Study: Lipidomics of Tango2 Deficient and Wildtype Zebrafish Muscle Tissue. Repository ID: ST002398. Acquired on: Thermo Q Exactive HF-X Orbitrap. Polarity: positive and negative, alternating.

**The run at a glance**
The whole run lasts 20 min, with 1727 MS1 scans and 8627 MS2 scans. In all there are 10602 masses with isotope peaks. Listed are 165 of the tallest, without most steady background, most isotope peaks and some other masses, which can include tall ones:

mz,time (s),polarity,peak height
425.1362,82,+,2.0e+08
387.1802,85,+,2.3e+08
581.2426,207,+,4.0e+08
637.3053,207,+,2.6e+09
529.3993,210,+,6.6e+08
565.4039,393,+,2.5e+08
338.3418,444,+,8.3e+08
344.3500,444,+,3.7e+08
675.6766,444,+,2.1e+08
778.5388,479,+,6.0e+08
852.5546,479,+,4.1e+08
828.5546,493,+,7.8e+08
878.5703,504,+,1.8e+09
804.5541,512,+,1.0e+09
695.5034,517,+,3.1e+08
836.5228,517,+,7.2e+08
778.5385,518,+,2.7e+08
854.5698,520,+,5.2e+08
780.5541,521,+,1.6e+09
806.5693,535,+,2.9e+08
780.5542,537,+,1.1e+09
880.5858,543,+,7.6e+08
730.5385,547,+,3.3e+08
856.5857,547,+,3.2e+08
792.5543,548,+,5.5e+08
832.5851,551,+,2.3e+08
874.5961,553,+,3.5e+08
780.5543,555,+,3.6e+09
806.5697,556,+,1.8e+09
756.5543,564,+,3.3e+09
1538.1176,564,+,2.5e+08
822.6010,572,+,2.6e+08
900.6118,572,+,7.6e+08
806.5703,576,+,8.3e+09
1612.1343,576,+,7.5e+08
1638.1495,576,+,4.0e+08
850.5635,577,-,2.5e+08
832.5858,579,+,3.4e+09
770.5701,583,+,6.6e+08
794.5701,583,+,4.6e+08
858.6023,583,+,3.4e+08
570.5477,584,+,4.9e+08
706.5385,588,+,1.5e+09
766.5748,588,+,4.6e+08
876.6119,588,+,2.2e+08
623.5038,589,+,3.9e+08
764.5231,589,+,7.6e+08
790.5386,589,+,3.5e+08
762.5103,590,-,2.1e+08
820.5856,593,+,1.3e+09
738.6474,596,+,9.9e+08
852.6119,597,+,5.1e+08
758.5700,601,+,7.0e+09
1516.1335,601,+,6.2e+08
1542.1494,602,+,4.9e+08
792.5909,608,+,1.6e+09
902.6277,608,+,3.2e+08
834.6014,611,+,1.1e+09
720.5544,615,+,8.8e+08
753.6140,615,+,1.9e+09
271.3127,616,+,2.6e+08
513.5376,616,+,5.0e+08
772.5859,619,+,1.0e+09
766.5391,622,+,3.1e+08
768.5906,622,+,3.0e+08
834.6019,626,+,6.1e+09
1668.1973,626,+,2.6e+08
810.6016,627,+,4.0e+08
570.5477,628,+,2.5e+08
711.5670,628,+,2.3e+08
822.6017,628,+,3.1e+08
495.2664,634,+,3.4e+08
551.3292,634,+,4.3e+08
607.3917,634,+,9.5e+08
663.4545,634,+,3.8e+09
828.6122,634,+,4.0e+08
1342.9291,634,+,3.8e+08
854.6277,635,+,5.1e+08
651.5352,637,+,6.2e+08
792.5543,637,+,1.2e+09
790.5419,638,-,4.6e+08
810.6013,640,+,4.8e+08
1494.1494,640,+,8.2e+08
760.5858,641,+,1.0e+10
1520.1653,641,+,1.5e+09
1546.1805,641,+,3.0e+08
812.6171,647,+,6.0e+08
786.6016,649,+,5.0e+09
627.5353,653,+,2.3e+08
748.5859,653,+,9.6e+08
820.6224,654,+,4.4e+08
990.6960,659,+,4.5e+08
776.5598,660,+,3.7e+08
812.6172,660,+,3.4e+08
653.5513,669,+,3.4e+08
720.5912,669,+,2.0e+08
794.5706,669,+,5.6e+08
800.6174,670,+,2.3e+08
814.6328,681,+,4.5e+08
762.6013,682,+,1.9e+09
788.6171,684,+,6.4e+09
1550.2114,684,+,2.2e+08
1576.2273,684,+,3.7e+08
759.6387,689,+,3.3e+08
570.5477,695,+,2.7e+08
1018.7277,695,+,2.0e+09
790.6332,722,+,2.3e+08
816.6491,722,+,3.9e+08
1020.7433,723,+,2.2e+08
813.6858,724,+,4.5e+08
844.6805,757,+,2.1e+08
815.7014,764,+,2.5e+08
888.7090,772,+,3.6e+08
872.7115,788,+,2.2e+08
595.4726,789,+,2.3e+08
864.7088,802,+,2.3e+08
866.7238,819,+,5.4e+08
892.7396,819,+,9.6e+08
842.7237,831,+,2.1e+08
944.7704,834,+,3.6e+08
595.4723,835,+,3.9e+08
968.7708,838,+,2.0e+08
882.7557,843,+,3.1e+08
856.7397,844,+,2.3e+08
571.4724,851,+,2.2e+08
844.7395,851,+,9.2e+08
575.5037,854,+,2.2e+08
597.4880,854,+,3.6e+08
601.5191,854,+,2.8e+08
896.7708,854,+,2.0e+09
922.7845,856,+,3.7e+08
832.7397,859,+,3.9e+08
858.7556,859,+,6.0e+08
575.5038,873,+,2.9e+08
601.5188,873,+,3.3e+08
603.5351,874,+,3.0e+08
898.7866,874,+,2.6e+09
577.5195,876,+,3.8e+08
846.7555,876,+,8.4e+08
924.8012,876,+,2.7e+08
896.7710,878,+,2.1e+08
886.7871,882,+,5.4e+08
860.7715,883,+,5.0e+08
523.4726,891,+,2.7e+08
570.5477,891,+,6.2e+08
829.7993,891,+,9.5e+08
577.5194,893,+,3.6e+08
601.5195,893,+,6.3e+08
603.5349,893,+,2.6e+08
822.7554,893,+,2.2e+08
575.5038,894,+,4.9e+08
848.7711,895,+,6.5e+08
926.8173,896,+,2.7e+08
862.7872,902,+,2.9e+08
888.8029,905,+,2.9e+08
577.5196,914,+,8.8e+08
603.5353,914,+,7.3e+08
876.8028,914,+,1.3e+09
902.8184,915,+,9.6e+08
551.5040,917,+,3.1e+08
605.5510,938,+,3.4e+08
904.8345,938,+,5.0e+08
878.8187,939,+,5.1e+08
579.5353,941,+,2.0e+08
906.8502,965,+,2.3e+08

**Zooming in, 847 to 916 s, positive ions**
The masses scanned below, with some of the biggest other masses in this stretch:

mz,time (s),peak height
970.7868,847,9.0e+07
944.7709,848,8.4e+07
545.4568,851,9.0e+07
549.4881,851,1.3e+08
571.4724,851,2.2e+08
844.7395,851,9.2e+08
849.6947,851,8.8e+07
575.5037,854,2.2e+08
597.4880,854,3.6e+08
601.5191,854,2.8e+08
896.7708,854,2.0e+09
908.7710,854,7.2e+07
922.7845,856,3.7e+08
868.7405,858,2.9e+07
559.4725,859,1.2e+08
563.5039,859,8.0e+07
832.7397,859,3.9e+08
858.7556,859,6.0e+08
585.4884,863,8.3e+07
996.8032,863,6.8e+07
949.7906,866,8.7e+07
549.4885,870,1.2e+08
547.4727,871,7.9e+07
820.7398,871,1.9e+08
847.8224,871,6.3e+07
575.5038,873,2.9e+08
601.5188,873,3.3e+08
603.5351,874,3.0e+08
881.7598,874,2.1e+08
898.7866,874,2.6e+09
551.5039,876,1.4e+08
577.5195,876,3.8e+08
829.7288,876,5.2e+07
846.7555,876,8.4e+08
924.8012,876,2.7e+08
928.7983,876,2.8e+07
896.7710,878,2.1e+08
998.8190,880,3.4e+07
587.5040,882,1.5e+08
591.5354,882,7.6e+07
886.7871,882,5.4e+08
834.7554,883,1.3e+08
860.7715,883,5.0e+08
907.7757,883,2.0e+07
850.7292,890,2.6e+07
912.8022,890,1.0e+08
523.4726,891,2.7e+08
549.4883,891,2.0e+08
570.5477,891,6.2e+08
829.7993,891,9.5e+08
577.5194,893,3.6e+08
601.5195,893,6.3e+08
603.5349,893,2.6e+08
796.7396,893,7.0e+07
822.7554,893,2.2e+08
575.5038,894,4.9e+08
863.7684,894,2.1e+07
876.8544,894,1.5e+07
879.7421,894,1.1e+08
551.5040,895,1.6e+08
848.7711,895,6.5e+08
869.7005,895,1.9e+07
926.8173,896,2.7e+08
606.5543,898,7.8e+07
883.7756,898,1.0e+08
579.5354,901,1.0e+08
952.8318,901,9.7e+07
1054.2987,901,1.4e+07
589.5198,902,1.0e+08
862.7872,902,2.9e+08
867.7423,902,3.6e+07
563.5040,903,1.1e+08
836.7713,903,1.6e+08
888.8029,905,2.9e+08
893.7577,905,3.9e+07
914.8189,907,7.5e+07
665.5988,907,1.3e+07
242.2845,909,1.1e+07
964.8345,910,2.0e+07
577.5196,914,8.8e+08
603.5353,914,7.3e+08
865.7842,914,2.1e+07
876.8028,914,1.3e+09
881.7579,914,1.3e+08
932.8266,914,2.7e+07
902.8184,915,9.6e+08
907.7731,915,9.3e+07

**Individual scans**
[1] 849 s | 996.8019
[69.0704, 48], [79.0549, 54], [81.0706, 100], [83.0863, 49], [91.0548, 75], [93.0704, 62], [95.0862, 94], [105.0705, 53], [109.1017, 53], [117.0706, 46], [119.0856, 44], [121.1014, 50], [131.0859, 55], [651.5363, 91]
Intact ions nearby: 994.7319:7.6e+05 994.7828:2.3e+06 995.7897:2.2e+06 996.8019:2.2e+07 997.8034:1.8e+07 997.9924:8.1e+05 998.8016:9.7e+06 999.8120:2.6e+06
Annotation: Lipid: TG 62:12 (C65H102O6, [M+NH4]+).
Peak assignments:
m/z 69.0704 C5H9+
m/z 79.0549 C6H7+
m/z 81.0706 C6H9+
m/z 83.0863 C6H11+
m/z 91.0548 C7H7+
m/z 93.0704 C7H9+
m/z 95.0862 C7H11+
m/z 105.0705 C8H9+
m/z 109.1017 C8H13+
m/z 117.0706 C9H9+
m/z 119.0856 C9H11+
m/z 121.1014 C9H13+
m/z 131.0859 C10H11+
m/z 651.5363 C43H71O4+

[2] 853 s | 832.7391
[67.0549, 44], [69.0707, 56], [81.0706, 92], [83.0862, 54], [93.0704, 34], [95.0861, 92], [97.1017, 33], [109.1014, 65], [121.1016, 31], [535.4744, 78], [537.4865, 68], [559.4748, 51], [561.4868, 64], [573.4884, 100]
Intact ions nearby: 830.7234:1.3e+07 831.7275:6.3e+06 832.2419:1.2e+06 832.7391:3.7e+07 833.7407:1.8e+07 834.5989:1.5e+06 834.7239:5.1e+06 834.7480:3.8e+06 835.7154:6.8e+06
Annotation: triacylglycerol; TG 49:3; C52H94O6; [M+NH4]+. Only the total of carbons and double bonds is known.
Peak assignments:
m/z 67.0549 C5H7+
m/z 69.0707 C5H9+
m/z 81.0706 C6H9+
m/z 83.0862 C6H11+
m/z 93.0704 C7H9+
m/z 95.0861 C7H11+
m/z 97.1017 C7H13+
m/z 109.1014 C8H13+
m/z 121.1016 C9H13+
m/z 535.4744 C34H63O4+
m/z 559.4748 C36H63O4+
m/z 573.4884 C37H65O4+

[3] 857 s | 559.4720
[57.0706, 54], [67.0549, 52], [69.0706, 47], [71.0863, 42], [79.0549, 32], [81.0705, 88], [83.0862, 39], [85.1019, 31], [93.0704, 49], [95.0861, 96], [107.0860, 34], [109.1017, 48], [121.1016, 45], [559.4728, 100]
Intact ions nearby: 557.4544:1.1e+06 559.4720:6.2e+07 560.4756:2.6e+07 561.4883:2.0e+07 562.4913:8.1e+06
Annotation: Ion formula probably C36H63O4+. Confidence 0.82.
Peak assignments:
m/z 57.0706 C4H9+
m/z 67.0549 C5H7+
m/z 69.0706 C5H9+
m/z 71.0863 C5H11+
m/z 79.0549 C6H7+
m/z 81.0705 C6H9+
m/z 83.0862 C6H11+
m/z 85.1019 C6H13+
m/z 93.0704 C7H9+
m/z 95.0861 C7H11+
m/z 107.0860 C8H11+
m/z 109.1017 C8H13+
m/z 121.1016 C9H13+
m/z 559.4728 precursor

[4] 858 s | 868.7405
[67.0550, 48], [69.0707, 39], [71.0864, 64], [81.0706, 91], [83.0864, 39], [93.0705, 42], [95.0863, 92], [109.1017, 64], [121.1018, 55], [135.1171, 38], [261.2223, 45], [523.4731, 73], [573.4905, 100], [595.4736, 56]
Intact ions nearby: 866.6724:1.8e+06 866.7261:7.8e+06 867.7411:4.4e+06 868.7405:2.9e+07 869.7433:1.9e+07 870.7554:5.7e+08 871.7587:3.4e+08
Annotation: Lipid: TG 52:6 (C55H94O6, [M+NH4]+).
Peak assignments:
m/z 67.0550 C5H7+
m/z 69.0707 C5H9+
m/z 71.0864 C5H11+
m/z 81.0706 C6H9+
m/z 83.0864 C6H11+
m/z 93.0705 C7H9+
m/z 95.0863 C7H11+
m/z 109.1017 C8H13+
m/z 121.1018 C9H13+
m/z 135.1171 C10H15+
m/z 261.2223 C18H29O+
m/z 523.4731 C33H63O4+
m/z 573.4905 C37H65O4+
m/z 595.4736 C39H63O4+

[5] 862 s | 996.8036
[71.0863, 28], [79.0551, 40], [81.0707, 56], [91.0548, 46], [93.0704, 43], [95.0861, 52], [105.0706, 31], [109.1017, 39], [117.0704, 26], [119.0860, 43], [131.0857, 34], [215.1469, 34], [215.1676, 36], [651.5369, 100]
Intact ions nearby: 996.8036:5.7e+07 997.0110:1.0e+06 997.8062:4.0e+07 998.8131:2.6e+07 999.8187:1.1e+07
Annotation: Ion formula C65H106NO6+; adduct and structure open. Confidence 1.00. Class: Glycerolipids.
Peak assignments:
m/z 71.0863 C5H11+
m/z 79.0551 C6H7+
m/z 81.0707 C6H9+
m/z 91.0548 C7H7+
m/z 93.0704 C7H9+
m/z 95.0861 C7H11+
m/z 105.0706 C8H9+
m/z 109.1017 C8H13+
m/z 117.0704 C9H9+
m/z 119.0860 C9H11+
m/z 131.0857 C10H11+
m/z 215.1676 C15H21N+•
m/z 651.5369 C43H71O4+

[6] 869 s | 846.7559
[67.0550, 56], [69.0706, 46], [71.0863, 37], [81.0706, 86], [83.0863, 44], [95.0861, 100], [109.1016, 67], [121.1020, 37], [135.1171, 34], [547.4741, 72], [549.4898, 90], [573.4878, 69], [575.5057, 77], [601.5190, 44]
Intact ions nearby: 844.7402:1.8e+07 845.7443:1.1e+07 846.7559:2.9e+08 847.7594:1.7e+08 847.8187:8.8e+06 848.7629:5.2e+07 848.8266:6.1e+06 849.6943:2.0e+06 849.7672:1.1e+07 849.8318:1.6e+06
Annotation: Level 3: TG 50:3 | C53H96O6 | [M+NH4]+. Sum composition; the individual chains are not resolved.
Peak assignments:
m/z 67.0550 C5H7+
m/z 69.0706 C5H9+
m/z 71.0863 C5H11+
m/z 81.0706 C6H9+
m/z 83.0863 C6H11+
m/z 95.0861 C7H11+
m/z 109.1016 C8H13+
m/z 121.1020 C9H13+
m/z 135.1171 C10H15+
m/z 547.4741 C35H63O4+
m/z 549.4898 C35H65O4+
m/z 573.4878 C37H65O4+
m/z 575.5057 C37H67O4+
m/z 601.5190 C39H69O4+

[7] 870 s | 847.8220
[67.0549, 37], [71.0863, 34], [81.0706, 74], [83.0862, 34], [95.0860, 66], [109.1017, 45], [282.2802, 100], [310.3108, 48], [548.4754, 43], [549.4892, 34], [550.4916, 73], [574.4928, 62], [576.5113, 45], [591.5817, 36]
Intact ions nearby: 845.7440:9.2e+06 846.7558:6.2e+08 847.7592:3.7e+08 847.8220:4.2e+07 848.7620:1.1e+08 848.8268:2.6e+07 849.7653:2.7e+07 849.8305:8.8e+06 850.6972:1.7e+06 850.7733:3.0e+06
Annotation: Fragments with one fitting formula: 109.1017 C8H13+, 95.0860 C7H11+, 83.0862 C6H11+, 81.0706 C6H9+, 71.0863 C5H11+, 67.0549 C5H7+. No confident formula. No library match. The spectrum may be mixed.

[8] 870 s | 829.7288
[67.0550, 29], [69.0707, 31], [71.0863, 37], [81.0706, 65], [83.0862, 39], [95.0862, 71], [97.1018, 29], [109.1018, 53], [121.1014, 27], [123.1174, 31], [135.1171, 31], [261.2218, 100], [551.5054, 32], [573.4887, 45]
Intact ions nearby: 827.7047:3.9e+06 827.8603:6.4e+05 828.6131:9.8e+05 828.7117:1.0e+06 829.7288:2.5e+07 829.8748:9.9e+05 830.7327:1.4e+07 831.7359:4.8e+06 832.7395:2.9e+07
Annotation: Comes out with scan 6, and together they fit one molecule, C53H96O6, as [M+NH4]+ there and [M+H]+ here. The ion is then C53H97O6+.
Peak assignments:
m/z 67.0550 C5H7+
m/z 69.0707 C5H9+
m/z 71.0863 C5H11+
m/z 81.0706 C6H9+
m/z 83.0862 C6H11+
m/z 95.0862 C7H11+
m/z 97.1018 C7H13+
m/z 109.1018 C8H13+
m/z 121.1014 C9H13+
m/z 123.1174 C9H15+
m/z 135.1171 C10H15+
m/z 261.2218 C18H29O+
m/z 551.5054 C35H67O4+
m/z 573.4887 C37H65O4+

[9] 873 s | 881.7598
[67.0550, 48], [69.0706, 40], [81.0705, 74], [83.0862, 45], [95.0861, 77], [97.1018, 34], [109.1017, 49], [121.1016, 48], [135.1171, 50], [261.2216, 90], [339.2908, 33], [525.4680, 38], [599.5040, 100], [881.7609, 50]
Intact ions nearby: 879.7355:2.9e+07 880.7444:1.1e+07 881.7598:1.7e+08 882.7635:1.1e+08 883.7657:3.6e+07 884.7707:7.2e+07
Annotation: Ion formula probably C57H101O6+.
Peak assignments:
m/z 67.0550 C5H7+
m/z 69.0706 C5H9+
m/z 81.0705 C6H9+
m/z 83.0862 C6H11+
m/z 95.0861 C7H11+
m/z 97.1018 C7H13+
m/z 109.1017 C8H13+
m/z 121.1016 C9H13+
m/z 135.1171 C10H15+
m/z 261.2216 C18H29O+
m/z 339.2908 C21H39O3+
m/z 525.4680 C36H61O2+
m/z 599.5040 C39H67O4+
m/z 881.7609 precursor

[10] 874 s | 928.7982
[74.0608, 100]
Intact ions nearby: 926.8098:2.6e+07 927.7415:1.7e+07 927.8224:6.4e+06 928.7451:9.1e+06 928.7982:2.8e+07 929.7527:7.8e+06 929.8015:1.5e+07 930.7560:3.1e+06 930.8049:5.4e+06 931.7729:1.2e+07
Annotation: Ion formula probably C58H106NO7+. Another ion of the same compound would help confirm this. Confidence 0.83.
Peak assignments:
m/z 74.0608 C3H8NO+

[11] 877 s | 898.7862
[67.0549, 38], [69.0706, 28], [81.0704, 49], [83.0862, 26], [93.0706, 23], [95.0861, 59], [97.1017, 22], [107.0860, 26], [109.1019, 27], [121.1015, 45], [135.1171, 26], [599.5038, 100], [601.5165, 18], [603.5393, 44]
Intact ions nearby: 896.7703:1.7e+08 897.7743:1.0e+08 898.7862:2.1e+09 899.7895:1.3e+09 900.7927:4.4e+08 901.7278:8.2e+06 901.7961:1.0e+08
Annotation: triacylglycerol; TG 54:5; C57H100O6; [M+NH4]+.
Peak assignments:
m/z 67.0549 C5H7+
m/z 69.0706 C5H9+
m/z 81.0704 C6H9+
m/z 83.0862 C6H11+
m/z 93.0706 C7H9+
m/z 95.0861 C7H11+
m/z 97.1017 C7H13+
m/z 107.0860 C8H11+
m/z 109.1019 C8H13+
m/z 121.1015 C9H13+
m/z 135.1171 C10H15+
m/z 599.5038 C39H67O4+
m/z 603.5393 C39H71O4+

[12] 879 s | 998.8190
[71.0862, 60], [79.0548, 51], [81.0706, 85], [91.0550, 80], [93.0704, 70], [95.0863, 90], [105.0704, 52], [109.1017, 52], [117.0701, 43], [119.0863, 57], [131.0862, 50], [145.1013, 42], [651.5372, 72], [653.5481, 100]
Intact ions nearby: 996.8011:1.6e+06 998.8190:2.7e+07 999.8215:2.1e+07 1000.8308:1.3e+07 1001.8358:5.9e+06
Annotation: triacylglycerol; TG 62:11; C65H104O6; [M+NH4]+. Only the total of carbons and double bonds is known.
Peak assignments:
m/z 71.0862 C5H11+
m/z 79.0548 C6H7+
m/z 81.0706 C6H9+
m/z 91.0550 C7H7+
m/z 93.0704 C7H9+
m/z 95.0863 C7H11+
m/z 105.0704 C8H9+
m/z 109.1017 C8H13+
m/z 117.0701 C9H9+
m/z 119.0863 C9H11+
m/z 131.0862 C10H11+
m/z 145.1013 C11H13+
m/z 651.5372 C43H71O4+

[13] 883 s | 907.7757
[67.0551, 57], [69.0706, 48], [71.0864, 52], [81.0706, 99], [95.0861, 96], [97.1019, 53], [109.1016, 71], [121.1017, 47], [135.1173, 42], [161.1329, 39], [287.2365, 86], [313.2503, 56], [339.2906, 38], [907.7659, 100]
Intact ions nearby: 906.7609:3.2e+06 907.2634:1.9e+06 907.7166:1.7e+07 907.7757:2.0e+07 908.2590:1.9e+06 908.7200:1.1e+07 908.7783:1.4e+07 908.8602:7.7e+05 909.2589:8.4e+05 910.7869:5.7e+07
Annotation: Fragments with one fitting formula: 161.1329 C12H17+, 135.1173 C10H15+, 121.1017 C9H13+, 109.1016 C8H13+, 97.1019 C7H13+, 95.0861 C7H11+, 81.0706 C6H9+, 71.0864 C5H11+, 69.0706 C5H9+, 67.0551 C5H7+. No confident formula. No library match. The spectrum may be mixed.

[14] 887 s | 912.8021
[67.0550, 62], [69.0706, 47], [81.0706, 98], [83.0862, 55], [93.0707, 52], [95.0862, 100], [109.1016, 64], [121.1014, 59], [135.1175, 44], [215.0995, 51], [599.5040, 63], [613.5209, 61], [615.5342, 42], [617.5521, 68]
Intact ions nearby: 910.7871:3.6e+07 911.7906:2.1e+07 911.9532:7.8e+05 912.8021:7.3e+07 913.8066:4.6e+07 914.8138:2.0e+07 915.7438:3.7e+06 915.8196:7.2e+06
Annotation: Lipid: TG 55:5 (C58H102O6, [M+NH4]+). Sum composition; the individual chains are not resolved.
Peak assignments:
m/z 67.0550 C5H7+
m/z 69.0706 C5H9+
m/z 81.0706 C6H9+
m/z 83.0862 C6H11+
m/z 93.0707 C7H9+
m/z 95.0862 C7H11+
m/z 109.1016 C8H13+
m/z 121.1014 C9H13+
m/z 135.1175 C10H15+
m/z 599.5040 C39H67O4+
m/z 613.5209 C40H69O4+
m/z 615.5342 C40H71O4+
m/z 617.5521 C40H73O4+

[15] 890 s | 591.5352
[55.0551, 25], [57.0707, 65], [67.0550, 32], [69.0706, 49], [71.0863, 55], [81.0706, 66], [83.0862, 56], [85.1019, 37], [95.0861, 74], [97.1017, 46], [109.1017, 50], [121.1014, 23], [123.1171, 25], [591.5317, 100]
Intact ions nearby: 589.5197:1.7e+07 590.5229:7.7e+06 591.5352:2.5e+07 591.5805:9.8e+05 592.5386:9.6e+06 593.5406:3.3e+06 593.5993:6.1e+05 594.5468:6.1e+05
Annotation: Fragments with one fitting formula: 123.1171 C9H15+, 121.1014 C9H13+, 109.1017 C8H13+, 97.1017 C7H13+, 95.0861 C7H11+, 85.1019 C6H13+, 83.0862 C6H11+, 81.0706 C6H9+, 71.0863 C5H11+, 69.0706 C5H9+, 67.0550 C5H7+, 57.0707 C4H9+, 55.0551 C4H7+. No confident formula. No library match.

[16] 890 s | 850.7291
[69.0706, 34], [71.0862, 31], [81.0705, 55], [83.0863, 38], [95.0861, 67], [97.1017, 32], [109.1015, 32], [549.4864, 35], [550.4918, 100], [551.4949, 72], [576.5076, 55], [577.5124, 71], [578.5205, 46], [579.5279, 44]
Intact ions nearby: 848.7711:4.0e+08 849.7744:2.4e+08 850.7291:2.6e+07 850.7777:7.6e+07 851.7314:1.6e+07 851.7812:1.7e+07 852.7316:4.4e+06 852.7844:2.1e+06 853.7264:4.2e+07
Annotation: Fragments with one fitting formula: 109.1015 C8H13+, 97.1017 C7H13+, 95.0861 C7H11+, 83.0863 C6H11+, 81.0705 C6H9+, 71.0862 C5H11+, 69.0706 C5H9+. No confident formula. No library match. The spectrum may be mixed.

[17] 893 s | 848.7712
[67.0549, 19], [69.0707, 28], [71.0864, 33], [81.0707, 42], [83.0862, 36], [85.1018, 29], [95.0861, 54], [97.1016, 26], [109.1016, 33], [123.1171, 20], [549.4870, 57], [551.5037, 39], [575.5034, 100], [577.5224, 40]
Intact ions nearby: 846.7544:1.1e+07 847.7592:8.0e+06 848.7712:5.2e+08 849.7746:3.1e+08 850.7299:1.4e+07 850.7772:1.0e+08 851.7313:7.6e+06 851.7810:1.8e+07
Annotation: Lipid: TG 50:2 (C53H98O6, [M+NH4]+).
Peak assignments:
m/z 67.0549 C5H7+
m/z 69.0707 C5H9+
m/z 71.0864 C5H11+
m/z 81.0707 C6H9+
m/z 83.0862 C6H11+
m/z 85.1018 C6H13+
m/z 95.0861 C7H11+
m/z 97.1016 C7H13+
m/z 109.1016 C8H13+
m/z 123.1171 C9H15+
m/z 551.5037 C35H67O4+
m/z 575.5034 C37H67O4+
m/z 577.5224 C37H69O4+

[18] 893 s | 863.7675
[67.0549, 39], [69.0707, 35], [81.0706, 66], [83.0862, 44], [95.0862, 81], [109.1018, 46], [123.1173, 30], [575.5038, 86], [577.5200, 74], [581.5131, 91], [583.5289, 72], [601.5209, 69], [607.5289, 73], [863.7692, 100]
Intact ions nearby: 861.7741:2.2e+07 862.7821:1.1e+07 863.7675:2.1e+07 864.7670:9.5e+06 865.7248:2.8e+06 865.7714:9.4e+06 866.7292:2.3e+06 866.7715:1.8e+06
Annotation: Fragments with one fitting formula: 123.1173 C9H15+, 109.1018 C8H13+, 95.0862 C7H11+, 83.0862 C6H11+, 81.0706 C6H9+, 69.0707 C5H9+, 67.0549 C5H7+. No confident formula. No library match.

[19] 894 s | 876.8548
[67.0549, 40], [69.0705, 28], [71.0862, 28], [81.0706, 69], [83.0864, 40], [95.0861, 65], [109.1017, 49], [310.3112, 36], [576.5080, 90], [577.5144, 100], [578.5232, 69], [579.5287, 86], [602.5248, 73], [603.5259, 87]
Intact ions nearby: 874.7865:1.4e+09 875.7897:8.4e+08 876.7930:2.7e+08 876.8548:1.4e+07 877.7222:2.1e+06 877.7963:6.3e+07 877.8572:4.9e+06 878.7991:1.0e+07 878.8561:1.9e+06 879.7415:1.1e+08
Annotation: Fragments with one fitting formula: 109.1017 C8H13+, 95.0861 C7H11+, 83.0864 C6H11+, 81.0706 C6H9+, 71.0862 C5H11+, 69.0705 C5H9+, 67.0549 C5H7+. No confident formula. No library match. The spectrum may be mixed.

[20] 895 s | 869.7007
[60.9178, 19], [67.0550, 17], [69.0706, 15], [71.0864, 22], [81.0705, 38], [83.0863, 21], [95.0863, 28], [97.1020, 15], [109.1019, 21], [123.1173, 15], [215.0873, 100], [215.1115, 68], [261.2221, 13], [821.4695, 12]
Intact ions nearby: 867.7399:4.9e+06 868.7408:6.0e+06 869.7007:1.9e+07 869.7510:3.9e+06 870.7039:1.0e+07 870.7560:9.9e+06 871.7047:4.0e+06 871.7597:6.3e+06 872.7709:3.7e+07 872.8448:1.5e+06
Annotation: Comes out with scan 17, and the two masses fit one molecule, C53H98O6, as [M+NH4]+ there and [M+K]+ here. So this ion is probably C53H98KO6+.
Peak assignments:
m/z 67.0550 C5H7+
m/z 69.0706 C5H9+
m/z 71.0864 C5H11+
m/z 81.0705 C6H9+
m/z 83.0863 C6H11+
m/z 95.0863 C7H11+
m/z 97.1020 C7H13+
m/z 109.1019 C8H13+
m/z 123.1173 C9H15+
m/z 261.2221 C18H29O+

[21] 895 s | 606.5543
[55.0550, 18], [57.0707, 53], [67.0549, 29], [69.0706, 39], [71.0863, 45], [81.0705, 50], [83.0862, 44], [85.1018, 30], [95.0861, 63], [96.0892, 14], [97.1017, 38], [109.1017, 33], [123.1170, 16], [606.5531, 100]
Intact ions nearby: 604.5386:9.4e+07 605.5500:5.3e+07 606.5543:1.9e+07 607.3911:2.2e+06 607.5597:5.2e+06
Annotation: Ion formula probably C39H73O4+.

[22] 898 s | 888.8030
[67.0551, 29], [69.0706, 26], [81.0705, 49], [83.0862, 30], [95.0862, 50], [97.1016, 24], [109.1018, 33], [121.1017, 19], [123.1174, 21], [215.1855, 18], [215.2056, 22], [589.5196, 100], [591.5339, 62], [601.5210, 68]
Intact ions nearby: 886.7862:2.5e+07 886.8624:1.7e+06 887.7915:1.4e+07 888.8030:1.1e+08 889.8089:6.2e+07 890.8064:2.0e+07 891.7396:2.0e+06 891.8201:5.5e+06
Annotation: Lipid: TG 53:3 (C56H102O6, [M+NH4]+). Only the total of carbons and double bonds is known.
Peak assignments:
m/z 67.0551 C5H7+
m/z 69.0706 C5H9+
m/z 81.0705 C6H9+
m/z 83.0862 C6H11+
m/z 95.0862 C7H11+
m/z 97.1016 C7H13+
m/z 109.1018 C8H13+
m/z 121.1017 C9H13+
m/z 123.1174 C9H15+
m/z 589.5196 C38H69O4+
m/z 601.5210 C39H69O4+

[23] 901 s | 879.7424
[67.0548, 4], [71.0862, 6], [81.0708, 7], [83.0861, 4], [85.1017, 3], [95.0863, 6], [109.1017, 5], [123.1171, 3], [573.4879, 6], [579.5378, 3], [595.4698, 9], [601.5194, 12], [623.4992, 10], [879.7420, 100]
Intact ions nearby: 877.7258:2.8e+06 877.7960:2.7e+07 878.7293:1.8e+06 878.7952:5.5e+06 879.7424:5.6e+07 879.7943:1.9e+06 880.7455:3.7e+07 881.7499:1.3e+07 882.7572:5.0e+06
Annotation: Likely formula C55H100O6 ([M+Na]+, ion C55H100NaO6+). Confidence 0.90. Class: Glycerolipids. This scan alone may not settle the call.
Peak assignments:
m/z 67.0548 C5H7+
m/z 71.0862 C5H11+
m/z 81.0708 C6H9+
m/z 83.0861 C6H11+
m/z 85.1017 C6H13+
m/z 95.0863 C7H11+
m/z 109.1017 C8H13+
m/z 123.1171 C9H15+
m/z 595.4698 C37H64NaO4+
m/z 879.7420 precursor

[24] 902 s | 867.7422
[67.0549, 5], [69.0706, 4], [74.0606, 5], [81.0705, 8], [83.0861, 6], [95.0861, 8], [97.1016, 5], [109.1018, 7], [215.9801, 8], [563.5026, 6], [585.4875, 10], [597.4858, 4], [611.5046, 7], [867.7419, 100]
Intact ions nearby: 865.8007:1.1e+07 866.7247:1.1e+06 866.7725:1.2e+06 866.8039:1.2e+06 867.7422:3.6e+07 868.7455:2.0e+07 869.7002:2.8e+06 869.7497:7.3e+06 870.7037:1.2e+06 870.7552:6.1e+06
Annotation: Ion formula probably C54H100NaO6+.
Peak assignments:
m/z 67.0549 C5H7+
m/z 69.0706 C5H9+
m/z 81.0705 C6H9+
m/z 83.0861 C6H11+
m/z 95.0861 C7H11+
m/z 97.1016 C7H13+
m/z 109.1018 C8H13+
m/z 563.5026 C34H68NaO4+
m/z 597.4858 C37H66NaO4+
m/z 611.5046 C38H68NaO4+
m/z 867.7419 precursor

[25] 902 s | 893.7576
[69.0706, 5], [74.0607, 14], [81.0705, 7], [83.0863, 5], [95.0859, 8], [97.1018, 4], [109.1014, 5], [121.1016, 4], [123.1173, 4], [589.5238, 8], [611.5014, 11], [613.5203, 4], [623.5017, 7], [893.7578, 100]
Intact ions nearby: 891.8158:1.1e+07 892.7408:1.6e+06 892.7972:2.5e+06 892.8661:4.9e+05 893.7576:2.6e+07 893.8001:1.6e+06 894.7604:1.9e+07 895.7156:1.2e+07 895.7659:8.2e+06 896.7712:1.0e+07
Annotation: Comes out with scan 22, and together they fit one molecule, C56H102O6, as [M+NH4]+ there and [M+Na]+ here. The ion is then C56H102NaO6+.
Peak assignments:
m/z 69.0706 C5H9+
m/z 81.0705 C6H9+
m/z 83.0863 C6H11+
m/z 95.0859 C7H11+
m/z 97.1018 C7H13+
m/z 109.1014 C8H13+
m/z 121.1016 C9H13+
m/z 123.1173 C9H15+
m/z 589.5238 C38H69O4+
m/z 611.5014 C38H68NaO4+
m/z 623.5017 C39H68NaO4+
m/z 893.7578 precursor

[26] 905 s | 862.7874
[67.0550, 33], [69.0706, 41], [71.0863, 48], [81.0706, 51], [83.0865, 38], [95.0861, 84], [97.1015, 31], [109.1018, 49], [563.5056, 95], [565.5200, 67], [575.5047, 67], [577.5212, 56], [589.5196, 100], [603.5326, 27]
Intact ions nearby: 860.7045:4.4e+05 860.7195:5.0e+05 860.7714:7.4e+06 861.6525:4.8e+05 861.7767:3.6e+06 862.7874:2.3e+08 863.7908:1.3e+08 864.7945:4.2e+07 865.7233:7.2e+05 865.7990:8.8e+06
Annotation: triacylglycerol; TG 51:2; C54H100O6; [M+NH4]+. Sum composition; the individual chains are not resolved.
Peak assignments:
m/z 67.0550 C5H7+
m/z 69.0706 C5H9+
m/z 71.0863 C5H11+
m/z 81.0706 C6H9+
m/z 83.0865 C6H11+
m/z 95.0861 C7H11+
m/z 97.1015 C7H13+
m/z 109.1018 C8H13+
m/z 563.5056 C36H67O4+
m/z 565.5200 C36H69O4+
m/z 575.5047 C37H67O4+
m/z 577.5212 C37H69O4+
m/z 589.5196 C38H69O4+

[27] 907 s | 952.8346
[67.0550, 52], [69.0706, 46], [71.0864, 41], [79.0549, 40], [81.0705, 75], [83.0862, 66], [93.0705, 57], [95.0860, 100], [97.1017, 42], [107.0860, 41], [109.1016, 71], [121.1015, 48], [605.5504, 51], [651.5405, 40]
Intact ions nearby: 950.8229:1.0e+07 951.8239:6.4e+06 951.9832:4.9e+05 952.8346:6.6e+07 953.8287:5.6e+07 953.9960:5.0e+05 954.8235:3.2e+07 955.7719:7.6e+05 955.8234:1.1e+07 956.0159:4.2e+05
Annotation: Lipid: TG 58:6 (C61H106O6, [M+NH4]+).
Peak assignments:
m/z 67.0550 C5H7+
m/z 69.0706 C5H9+
m/z 71.0864 C5H11+
m/z 79.0549 C6H7+
m/z 81.0705 C6H9+
m/z 83.0862 C6H11+
m/z 93.0705 C7H9+
m/z 95.0860 C7H11+
m/z 97.1017 C7H13+
m/z 107.0860 C8H11+
m/z 109.1016 C8H13+
m/z 121.1015 C9H13+
m/z 605.5504 C39H73O4+
m/z 651.5405 C43H71O4+

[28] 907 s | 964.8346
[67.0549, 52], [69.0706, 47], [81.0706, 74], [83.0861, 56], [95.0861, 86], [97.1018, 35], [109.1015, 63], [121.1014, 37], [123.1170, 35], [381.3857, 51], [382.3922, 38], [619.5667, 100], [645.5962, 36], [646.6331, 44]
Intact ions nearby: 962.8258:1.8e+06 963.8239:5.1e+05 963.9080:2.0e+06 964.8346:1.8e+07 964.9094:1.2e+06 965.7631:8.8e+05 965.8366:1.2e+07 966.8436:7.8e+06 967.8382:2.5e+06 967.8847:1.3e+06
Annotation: Ion formula probably C62H110NO6+. Confidence 0.59.
Peak assignments:
m/z 67.0549 C5H7+
m/z 69.0706 C5H9+
m/z 81.0706 C6H9+
m/z 83.0861 C6H11+
m/z 95.0861 C7H11+
m/z 97.1018 C7H13+
m/z 109.1015 C8H13+
m/z 121.1014 C9H13+
m/z 123.1170 C9H15+
m/z 619.5667 C40H75O4+
m/z 645.5962 C46H77O+
m/z 646.6331 C46H80N+

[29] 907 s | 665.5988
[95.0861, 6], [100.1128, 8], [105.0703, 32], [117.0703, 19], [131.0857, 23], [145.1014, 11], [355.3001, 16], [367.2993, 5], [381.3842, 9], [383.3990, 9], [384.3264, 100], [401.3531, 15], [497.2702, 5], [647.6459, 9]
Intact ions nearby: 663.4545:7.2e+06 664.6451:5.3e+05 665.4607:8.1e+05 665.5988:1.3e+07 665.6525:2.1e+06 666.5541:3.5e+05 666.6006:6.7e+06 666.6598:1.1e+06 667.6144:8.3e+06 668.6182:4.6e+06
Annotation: Ion formula probably C44H77N2O2+. Confidence 0.53.
Possible structures for C44H76N2O2 [M+H]+ (probability):
CCCCCCCCC=CCCCCCCCC(=O)NCc1cccc(CNC(=O)CCCCCCCC=CCCCCCCCC)c1: 8%
CCCCCCCCC=CCCCCCCCC(=O)NCc1ccc(CNC(=O)CCCCCCCC=CCCCCCCCC)cc1: 5%
none of these: 87%
Peak assignments:
m/z 95.0861 C7H11+
m/z 100.1128 C6H14N+
m/z 105.0703 C8H9+
m/z 117.0703 C9H9+
m/z 131.0857 C10H11+
m/z 145.1014 C11H13+
m/z 355.3001 C25H39O+
m/z 367.2993 C26H39O+
m/z 381.3842 C24H49N2O+
m/z 384.3264 C26H42NO+
m/z 401.3531 C26H45N2O+

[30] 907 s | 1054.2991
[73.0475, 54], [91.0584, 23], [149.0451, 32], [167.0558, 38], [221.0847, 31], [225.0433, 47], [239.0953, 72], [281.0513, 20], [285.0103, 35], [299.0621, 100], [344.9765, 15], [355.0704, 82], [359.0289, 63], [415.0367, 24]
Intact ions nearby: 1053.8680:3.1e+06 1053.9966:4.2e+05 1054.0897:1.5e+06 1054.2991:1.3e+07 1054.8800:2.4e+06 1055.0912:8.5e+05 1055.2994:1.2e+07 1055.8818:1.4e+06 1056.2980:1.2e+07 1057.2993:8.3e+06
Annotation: No confident formula. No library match.

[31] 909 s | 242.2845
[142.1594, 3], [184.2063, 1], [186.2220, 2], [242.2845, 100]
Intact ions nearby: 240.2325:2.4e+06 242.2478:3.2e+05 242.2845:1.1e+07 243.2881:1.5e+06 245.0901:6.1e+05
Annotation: Likely Tetrabutylammonium, CCCC[N+](CCCC)(CCCC)CCCC or a close isomer (C16H36N, [M]+). Confidence 0.88. Class: Organonitrogen compounds.
Possible structures for C16H36N [M]+ (probability):
Tetrabutylammonium, CCCC[N+](CCCC)(CCCC)CCCC: 48%
none of these: 52%
Peak assignments:
m/z 142.1594 C9H20N+
m/z 184.2063 C12H26N+ loss of C4H10
m/z 186.2220 C12H28N+ loss of C4H8
m/z 242.2845 precursor

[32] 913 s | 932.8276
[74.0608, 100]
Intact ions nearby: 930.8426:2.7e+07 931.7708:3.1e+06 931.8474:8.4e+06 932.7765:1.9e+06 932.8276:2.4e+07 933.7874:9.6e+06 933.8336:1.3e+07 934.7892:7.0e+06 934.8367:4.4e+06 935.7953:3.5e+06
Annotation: Ion formula probably C58H110NO7+. Another ion of the same compound would help confirm this. Confidence 0.76.
Peak assignments:
m/z 74.0608 C3H8NO+

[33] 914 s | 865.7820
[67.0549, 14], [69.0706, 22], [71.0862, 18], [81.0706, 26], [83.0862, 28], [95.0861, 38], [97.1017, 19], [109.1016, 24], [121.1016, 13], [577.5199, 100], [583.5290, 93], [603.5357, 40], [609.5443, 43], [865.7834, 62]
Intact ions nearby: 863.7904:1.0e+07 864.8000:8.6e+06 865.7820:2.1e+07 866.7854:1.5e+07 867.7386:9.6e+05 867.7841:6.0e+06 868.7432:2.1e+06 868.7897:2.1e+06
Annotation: Fragments with one fitting formula: 121.1016 C9H13+, 109.1016 C8H13+, 97.1017 C7H13+, 95.0861 C7H11+, 83.0862 C6H11+, 81.0706 C6H9+, 71.0862 C5H11+, 69.0706 C5H9+, 67.0549 C5H7+. No confident formula. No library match.

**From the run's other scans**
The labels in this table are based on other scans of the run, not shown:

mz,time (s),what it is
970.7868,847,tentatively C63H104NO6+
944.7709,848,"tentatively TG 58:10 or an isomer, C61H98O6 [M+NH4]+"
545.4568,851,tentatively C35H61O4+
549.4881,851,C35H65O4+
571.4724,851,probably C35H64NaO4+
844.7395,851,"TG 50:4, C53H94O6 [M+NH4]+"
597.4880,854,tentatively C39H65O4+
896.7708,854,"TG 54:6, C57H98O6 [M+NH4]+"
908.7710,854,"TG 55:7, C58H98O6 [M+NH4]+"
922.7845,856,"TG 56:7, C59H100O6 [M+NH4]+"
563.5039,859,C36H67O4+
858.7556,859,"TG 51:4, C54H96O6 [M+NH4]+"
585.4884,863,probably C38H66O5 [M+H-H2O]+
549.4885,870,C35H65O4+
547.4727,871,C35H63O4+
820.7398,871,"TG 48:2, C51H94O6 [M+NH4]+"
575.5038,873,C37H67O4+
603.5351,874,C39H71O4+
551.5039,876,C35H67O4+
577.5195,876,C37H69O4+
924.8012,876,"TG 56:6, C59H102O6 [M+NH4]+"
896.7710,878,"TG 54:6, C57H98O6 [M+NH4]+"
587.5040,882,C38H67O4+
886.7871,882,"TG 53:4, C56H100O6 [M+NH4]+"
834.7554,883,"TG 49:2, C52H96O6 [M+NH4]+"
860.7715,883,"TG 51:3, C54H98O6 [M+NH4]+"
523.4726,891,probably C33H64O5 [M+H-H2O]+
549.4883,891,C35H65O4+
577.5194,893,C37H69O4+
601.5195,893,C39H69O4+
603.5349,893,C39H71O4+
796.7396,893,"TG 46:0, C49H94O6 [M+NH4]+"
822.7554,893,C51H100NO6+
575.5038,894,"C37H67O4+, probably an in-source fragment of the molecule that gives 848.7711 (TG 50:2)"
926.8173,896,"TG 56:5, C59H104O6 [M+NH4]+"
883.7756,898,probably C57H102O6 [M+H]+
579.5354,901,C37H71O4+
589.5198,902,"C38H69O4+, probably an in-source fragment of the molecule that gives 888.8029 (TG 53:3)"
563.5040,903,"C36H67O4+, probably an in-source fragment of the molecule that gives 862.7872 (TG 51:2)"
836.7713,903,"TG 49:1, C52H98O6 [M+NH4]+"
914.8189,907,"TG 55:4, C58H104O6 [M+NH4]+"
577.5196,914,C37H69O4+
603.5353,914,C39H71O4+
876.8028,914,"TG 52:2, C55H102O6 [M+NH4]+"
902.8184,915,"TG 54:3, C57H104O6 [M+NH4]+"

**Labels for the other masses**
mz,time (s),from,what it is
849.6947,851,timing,probably [M+Na]+ of the molecule that gives 844.7395 (TG 50:4)
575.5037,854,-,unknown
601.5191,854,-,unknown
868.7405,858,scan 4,"TG 52:6, C55H94O6 [M+NH4]+"
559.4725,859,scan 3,tentatively C36H63O4+
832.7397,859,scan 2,"TG 49:3, C52H94O6 [M+NH4]+"
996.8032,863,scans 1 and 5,"TG 62:12, C65H102O6 [M+NH4]+"
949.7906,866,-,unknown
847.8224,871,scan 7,unknown
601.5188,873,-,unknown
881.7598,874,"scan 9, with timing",probably [M+H]+ of the molecule that gives 898.7866 (TG 54:5)
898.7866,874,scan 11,"TG 54:5, C57H100O6 [M+NH4]+"
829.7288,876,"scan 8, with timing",probably [M+H]+ of the molecule that gives 846.7555 (TG 50:3)
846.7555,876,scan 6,"TG 50:3, C53H96O6 [M+NH4]+"
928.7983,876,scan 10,tentatively C58H106NO7+
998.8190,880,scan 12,"TG 62:11, C65H104O6 [M+NH4]+"
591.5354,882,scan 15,unknown
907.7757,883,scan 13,unknown
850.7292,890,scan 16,unknown
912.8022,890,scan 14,"TG 55:5, C58H102O6 [M+NH4]+"
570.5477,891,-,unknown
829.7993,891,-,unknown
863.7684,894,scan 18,unknown
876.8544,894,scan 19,unknown
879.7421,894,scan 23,probably C55H100O6 [M+Na]+
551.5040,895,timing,probably an in-source fragment of the molecule that gives 848.7711 (TG 50:2)
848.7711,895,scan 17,"TG 50:2, C53H98O6 [M+NH4]+"
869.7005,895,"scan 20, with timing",probably [M+K]+ of the molecule that gives 848.7711 (TG 50:2)
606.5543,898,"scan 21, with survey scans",probably an isotope peak of 605.5508
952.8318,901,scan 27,"TG 58:6, C61H106O6 [M+NH4]+"
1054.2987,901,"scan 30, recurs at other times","unknown (perhaps background, or a peak's tail)"
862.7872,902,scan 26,"TG 51:2, C54H100O6 [M+NH4]+"
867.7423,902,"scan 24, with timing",probably [M+Na]+ of the molecule that gives 862.7872 (TG 51:2)
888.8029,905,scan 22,"TG 53:3, C56H102O6 [M+NH4]+"
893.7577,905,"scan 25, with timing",probably [M+Na]+ of the molecule that gives 888.8029 (TG 53:3)
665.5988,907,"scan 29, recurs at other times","tentatively C44H77N2O2+ (perhaps background, or a peak's tail)"
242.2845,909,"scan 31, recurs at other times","likely Tetrabutylammonium or an isomer, C16H36N [M]+, usually a lab contaminant (perhaps background, or a peak's tail)"
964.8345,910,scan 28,tentatively C62H110NO6+
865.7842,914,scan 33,unknown
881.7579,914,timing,probably [M+Na]+ of the molecule that gives 876.8028 (TG 52:2)
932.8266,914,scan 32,tentatively C58H110NO7+
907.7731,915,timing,probably [M+Na]+ of the molecule that gives 902.8184 (TG 54:3)

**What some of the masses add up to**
- At 851 s, 2 masses probably come from one molecule, TG 50:4 (C53H94O6): 844.7395 [M+NH4]+ and 849.6947 [M+Na]+.
- At 874 s, 2 masses probably come from one molecule, TG 54:5 (C57H100O6): 898.7866 [M+NH4]+ and 881.7598 [M+H]+.
- At 876 s, 2 masses probably come from one molecule, TG 50:3 (C53H96O6): 846.7555 [M+NH4]+ and 829.7288 [M+H]+.
- At 895 s, 4 masses probably come from one molecule, TG 50:2 (C53H98O6): 848.7711 [M+NH4]+, 869.7005 [M+K]+, 551.5040 fragment and 575.5038 fragment.
- At 902 s, 3 masses probably come from one molecule, TG 51:2 (C54H100O6): 862.7872 [M+NH4]+, 867.7423 [M+Na]+ and 563.5040 fragment.
- At 905 s, 3 masses probably come from one molecule, TG 53:3 (C56H102O6): 888.8029 [M+NH4]+, 893.7577 [M+Na]+ and 589.5198 fragment.
- At 914 s, 2 masses probably come from one molecule, TG 52:2 (C55H102O6): 876.8028 [M+NH4]+ and 881.7579 [M+Na]+.
- At 915 s, 2 masses probably come from one molecule, TG 54:3 (C57H104O6): 902.8184 [M+NH4]+ and 907.7731 [M+Na]+.